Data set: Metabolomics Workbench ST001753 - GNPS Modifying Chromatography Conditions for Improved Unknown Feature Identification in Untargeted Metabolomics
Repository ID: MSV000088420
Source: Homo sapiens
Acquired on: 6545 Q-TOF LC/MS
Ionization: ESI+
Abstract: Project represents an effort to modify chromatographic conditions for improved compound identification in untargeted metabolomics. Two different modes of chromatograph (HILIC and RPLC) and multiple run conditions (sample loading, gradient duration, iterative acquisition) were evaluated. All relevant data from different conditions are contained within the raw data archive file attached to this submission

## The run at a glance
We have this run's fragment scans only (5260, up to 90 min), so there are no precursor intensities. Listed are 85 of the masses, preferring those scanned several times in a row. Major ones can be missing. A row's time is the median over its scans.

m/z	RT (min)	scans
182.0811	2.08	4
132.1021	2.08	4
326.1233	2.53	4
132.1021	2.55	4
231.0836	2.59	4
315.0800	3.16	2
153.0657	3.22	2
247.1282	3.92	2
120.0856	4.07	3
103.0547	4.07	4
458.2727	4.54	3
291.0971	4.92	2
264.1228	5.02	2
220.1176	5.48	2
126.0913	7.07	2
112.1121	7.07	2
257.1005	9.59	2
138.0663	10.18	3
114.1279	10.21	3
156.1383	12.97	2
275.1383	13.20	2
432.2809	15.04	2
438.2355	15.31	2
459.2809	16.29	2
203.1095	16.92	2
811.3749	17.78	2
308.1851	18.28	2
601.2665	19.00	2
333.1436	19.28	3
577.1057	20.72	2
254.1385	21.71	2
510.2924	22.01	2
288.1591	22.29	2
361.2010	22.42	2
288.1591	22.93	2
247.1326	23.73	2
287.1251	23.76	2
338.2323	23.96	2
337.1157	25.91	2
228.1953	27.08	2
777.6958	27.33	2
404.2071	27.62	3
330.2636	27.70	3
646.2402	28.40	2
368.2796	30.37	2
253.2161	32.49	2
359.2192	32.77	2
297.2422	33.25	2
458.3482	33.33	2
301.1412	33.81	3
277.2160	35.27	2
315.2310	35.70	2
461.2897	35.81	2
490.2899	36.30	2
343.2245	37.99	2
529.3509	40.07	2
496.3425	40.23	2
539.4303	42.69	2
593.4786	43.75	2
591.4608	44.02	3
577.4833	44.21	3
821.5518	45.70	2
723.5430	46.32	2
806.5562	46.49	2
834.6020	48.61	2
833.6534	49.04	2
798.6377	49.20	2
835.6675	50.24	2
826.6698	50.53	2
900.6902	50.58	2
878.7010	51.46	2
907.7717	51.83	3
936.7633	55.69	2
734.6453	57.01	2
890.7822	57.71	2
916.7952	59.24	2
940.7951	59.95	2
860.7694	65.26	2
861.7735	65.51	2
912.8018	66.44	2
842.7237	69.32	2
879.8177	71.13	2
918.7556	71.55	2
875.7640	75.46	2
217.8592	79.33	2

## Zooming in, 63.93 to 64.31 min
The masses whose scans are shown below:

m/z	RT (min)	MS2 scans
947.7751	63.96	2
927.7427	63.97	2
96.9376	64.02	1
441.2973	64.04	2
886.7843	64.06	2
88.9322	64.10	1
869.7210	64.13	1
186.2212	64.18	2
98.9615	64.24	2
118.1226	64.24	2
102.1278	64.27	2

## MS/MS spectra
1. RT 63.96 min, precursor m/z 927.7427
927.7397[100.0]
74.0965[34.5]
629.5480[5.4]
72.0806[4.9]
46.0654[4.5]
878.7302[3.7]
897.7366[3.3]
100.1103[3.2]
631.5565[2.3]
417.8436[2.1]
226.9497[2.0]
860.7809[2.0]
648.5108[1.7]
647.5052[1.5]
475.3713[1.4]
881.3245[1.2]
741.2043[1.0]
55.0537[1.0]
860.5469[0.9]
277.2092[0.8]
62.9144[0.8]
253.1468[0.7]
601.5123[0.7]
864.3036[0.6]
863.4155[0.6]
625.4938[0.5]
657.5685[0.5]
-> Fragments with one fitting formula: 74.0965 C4H12N+, 72.0806 C4H10N+, 46.0654 C2H8N+.

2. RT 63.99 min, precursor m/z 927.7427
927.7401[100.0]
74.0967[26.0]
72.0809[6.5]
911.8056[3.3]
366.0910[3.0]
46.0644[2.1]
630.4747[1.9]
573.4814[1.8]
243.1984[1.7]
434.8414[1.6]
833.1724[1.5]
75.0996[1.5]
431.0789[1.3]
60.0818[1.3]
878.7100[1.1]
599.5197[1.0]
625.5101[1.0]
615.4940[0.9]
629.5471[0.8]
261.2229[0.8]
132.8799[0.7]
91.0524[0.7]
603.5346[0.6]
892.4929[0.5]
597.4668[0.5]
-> Fragments with one fitting formula: 74.0967 C4H12N+, 72.0809 C4H10N+, 46.0644 C2H8N+.

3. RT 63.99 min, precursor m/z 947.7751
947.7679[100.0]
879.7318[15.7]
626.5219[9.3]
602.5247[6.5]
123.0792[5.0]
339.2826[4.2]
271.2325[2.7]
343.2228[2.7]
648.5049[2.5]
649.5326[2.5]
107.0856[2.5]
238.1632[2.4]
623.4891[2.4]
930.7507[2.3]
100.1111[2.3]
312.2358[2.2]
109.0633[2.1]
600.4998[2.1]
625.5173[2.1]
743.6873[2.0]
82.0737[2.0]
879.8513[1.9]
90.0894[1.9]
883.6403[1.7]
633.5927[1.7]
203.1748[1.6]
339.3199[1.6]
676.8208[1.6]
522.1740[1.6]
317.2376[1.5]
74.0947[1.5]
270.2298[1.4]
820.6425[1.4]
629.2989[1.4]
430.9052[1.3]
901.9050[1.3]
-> Fragments with one fitting formula: 107.0856 C8H11+, 100.1111 C6H14N+.

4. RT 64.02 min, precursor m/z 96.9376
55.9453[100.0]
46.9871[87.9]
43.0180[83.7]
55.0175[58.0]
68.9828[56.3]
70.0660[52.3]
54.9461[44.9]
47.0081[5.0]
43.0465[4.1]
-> Reads as inorganic or metal-containing ion. A better scan would help confirm this.

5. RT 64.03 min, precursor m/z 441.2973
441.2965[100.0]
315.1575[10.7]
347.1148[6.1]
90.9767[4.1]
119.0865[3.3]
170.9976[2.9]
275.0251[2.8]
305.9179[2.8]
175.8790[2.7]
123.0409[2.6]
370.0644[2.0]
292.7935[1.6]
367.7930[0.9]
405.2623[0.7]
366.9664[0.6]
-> Composition C26H42NaO4+; not identified further. Another ion of the same compound would help confirm this.

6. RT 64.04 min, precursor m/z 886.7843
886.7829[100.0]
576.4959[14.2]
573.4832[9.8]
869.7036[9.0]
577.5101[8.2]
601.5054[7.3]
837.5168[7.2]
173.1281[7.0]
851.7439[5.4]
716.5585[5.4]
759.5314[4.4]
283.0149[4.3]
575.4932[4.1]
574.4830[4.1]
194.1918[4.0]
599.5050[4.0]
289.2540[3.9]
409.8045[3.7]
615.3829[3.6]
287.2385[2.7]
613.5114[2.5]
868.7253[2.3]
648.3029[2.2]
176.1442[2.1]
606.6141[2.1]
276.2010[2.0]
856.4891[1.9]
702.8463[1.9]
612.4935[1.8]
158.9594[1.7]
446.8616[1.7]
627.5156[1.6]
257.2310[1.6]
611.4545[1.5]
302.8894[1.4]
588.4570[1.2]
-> Composition C56H104NO6+; not identified further.

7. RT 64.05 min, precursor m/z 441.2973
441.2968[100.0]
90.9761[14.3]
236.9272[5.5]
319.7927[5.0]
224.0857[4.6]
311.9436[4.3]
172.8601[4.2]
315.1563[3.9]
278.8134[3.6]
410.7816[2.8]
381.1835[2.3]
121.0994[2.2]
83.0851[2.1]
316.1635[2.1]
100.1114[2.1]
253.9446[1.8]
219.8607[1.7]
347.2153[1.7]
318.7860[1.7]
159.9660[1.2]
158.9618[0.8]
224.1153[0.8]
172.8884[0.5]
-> Composition C26H42NaO4+; not identified further. Another ion of the same compound would help confirm this.

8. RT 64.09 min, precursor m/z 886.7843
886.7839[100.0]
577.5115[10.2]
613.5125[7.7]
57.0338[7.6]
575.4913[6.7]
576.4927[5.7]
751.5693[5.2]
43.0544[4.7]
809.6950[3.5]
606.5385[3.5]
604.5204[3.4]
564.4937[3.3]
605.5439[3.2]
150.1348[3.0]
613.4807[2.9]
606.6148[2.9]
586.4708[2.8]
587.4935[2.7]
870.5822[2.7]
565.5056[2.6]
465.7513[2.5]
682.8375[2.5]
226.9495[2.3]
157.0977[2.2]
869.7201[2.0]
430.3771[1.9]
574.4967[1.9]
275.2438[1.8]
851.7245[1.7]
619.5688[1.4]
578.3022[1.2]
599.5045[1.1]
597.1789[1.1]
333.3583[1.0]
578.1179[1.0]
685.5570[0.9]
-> Tentative composition C56H104NO6+.

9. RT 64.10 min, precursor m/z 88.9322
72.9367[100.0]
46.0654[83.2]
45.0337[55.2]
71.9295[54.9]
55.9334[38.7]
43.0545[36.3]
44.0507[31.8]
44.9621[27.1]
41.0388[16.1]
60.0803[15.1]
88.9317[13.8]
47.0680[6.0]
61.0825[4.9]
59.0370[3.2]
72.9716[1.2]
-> Reads as iron adduct ion (FeHO2+).

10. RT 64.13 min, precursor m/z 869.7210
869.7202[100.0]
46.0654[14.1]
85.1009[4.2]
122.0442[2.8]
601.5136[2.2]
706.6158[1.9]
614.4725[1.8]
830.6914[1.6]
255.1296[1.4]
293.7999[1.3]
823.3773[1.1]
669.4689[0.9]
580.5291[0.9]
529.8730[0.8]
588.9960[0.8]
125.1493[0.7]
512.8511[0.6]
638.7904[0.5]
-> Fragments with one fitting formula: 85.1009 C6H13+, 46.0654 C2H8N+.

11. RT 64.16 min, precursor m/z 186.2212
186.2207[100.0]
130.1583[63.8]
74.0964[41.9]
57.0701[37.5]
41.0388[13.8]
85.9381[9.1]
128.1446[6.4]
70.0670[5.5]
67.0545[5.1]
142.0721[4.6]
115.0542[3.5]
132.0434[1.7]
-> Composition C12H28N+; not identified further.
Peak assignments: m/z 41.0388 C3H5+; m/z 57.0701 C4H9+ (C8H19N lost); m/z 74.0964 C4H12N+ (C8H16 lost); m/z 130.1583 C8H20N+ (C4H8 lost); m/z 186.2207 precursor

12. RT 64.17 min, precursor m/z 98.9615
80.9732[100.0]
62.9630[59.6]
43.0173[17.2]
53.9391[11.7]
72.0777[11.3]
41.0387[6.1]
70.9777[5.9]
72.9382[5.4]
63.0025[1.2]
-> Reads as inorganic or metal-containing ion.

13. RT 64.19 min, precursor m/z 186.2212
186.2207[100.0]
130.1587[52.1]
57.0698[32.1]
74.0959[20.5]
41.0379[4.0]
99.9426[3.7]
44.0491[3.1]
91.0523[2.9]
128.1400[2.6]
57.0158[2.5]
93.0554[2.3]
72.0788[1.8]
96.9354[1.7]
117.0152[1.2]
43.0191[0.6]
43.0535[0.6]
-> Composition C12H28N+; not identified further.
Peak assignments: m/z 41.0379 C3H5+; m/z 44.0491 C2H6N+ (C10H22 lost); m/z 57.0698 C4H9+ (C8H19N lost); m/z 74.0959 C4H12N+ (C8H16 lost); m/z 130.1587 C8H20N+ (C4H8 lost); m/z 186.2207 precursor

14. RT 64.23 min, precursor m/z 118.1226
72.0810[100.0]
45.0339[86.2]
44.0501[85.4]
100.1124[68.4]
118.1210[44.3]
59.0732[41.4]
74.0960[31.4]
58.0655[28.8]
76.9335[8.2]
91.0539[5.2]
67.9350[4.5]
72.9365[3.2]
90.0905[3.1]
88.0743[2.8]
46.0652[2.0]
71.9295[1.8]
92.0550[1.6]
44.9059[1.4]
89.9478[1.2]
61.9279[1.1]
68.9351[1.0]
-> [M+H]+ of N,N-Diethylethanolamine (C6H15NO); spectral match. CCN(CC)CCO.
Peak assignments: m/z 44.0501 C2H6N+ (C4H10O lost); m/z 45.0339 C2H5O+ (C4H11N lost); m/z 46.0652 C2H8N+ (C4H8O lost); m/z 58.0655 C3H8N+ (C3H8O lost); m/z 72.0810 C4H10N+ (C2H6O lost); m/z 74.0960 C4H12N+ (C2H4O lost); m/z 100.1124 C6H14N+ (H2O lost); m/z 118.1210 precursor

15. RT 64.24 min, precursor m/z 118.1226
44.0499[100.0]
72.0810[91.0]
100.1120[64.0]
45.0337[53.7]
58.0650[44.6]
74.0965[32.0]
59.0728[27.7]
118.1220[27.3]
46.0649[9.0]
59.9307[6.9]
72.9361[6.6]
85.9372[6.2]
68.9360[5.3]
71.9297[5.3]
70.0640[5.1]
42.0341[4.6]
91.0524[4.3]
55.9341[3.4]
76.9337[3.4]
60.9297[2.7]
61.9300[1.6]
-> Level 2: N,N-Diethylethanolamine | C6H15NO | [M+H]+ | CCN(CC)CCO.
Peak assignments: m/z 44.0499 C2H6N+ (C4H10O lost); m/z 45.0337 C2H5O+ (C4H11N lost); m/z 46.0649 C2H8N+ (C4H8O lost); m/z 58.0650 C3H8N+ (C3H8O lost); m/z 72.0810 C4H10N+ (C2H6O lost); m/z 74.0965 C4H12N+ (C2H4O lost); m/z 100.1120 C6H14N+ (H2O lost); m/z 118.1220 precursor

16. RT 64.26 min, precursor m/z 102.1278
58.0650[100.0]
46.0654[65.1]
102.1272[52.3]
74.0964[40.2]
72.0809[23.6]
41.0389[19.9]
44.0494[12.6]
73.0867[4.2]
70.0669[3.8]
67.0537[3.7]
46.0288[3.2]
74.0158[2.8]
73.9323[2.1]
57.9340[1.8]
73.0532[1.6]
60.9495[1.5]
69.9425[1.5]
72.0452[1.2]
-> [M+H]+ of C6H15N; a weak lead is Triethylamine, CCN(CC)CC or something close to it.
Ranked candidates for C6H15N [M+H]+: 47% Triethylamine, CCN(CC)CC; 53% not listed
Peak assignments: m/z 41.0389 C3H5+; m/z 44.0494 C2H6N+ (C4H10 lost); m/z 46.0654 C2H8N+ (C4H8 lost); m/z 58.0650 C3H8N+ (C3H8 lost); m/z 72.0809 C4H10N+ (C2H6 lost); m/z 74.0964 C4H12N+ (C2H4 lost); m/z 102.1272 precursor

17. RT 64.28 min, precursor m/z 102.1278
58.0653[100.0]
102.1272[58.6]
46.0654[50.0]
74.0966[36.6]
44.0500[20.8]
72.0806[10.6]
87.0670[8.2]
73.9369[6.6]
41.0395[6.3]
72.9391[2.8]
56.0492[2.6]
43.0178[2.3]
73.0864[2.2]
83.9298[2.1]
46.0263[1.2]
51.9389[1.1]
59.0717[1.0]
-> [M+H]+ of C6H15N; a weak lead is Triethylamine, CCN(CC)CC or something close to it.
Ranked candidates for C6H15N [M+H]+: 47% Triethylamine, CCN(CC)CC; 53% not listed
Peak assignments: m/z 41.0395 C3H5+; m/z 44.0500 C2H6N+ (C4H10 lost); m/z 46.0654 C2H8N+ (C4H8 lost); m/z 58.0653 C3H8N+ (C3H8 lost); m/z 72.0806 C4H10N+ (C2H6 lost); m/z 74.0966 C4H12N+ (C2H4 lost); m/z 102.1272 precursor

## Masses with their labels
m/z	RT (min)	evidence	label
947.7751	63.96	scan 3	no label
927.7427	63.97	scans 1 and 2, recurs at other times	no label (perhaps background, or a peak's tail)
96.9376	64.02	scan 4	probably an inorganic or metal-containing ion
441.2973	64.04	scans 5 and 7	probably C26H42NaO4+
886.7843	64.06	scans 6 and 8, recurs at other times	probably C56H104NO6+ (perhaps background, or a peak's tail)
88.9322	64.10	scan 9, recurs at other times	probably an iron adduct ion (perhaps background, or a peak's tail)
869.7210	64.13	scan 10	no label
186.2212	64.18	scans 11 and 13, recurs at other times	C12H28N+ (perhaps background, or a peak's tail)
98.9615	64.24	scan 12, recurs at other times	probably an inorganic or metal-containing ion (perhaps background, or a peak's tail)
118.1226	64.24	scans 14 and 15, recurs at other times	putatively N,N-Diethylethanolamine, C6H15NO [M+H]+, usually a lab contaminant (perhaps background, or a peak's tail)
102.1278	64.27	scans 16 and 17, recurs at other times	tentatively Triethylamine or an isomer, C6H15N [M+H]+, usually a lab contaminant (perhaps background, or a peak's tail)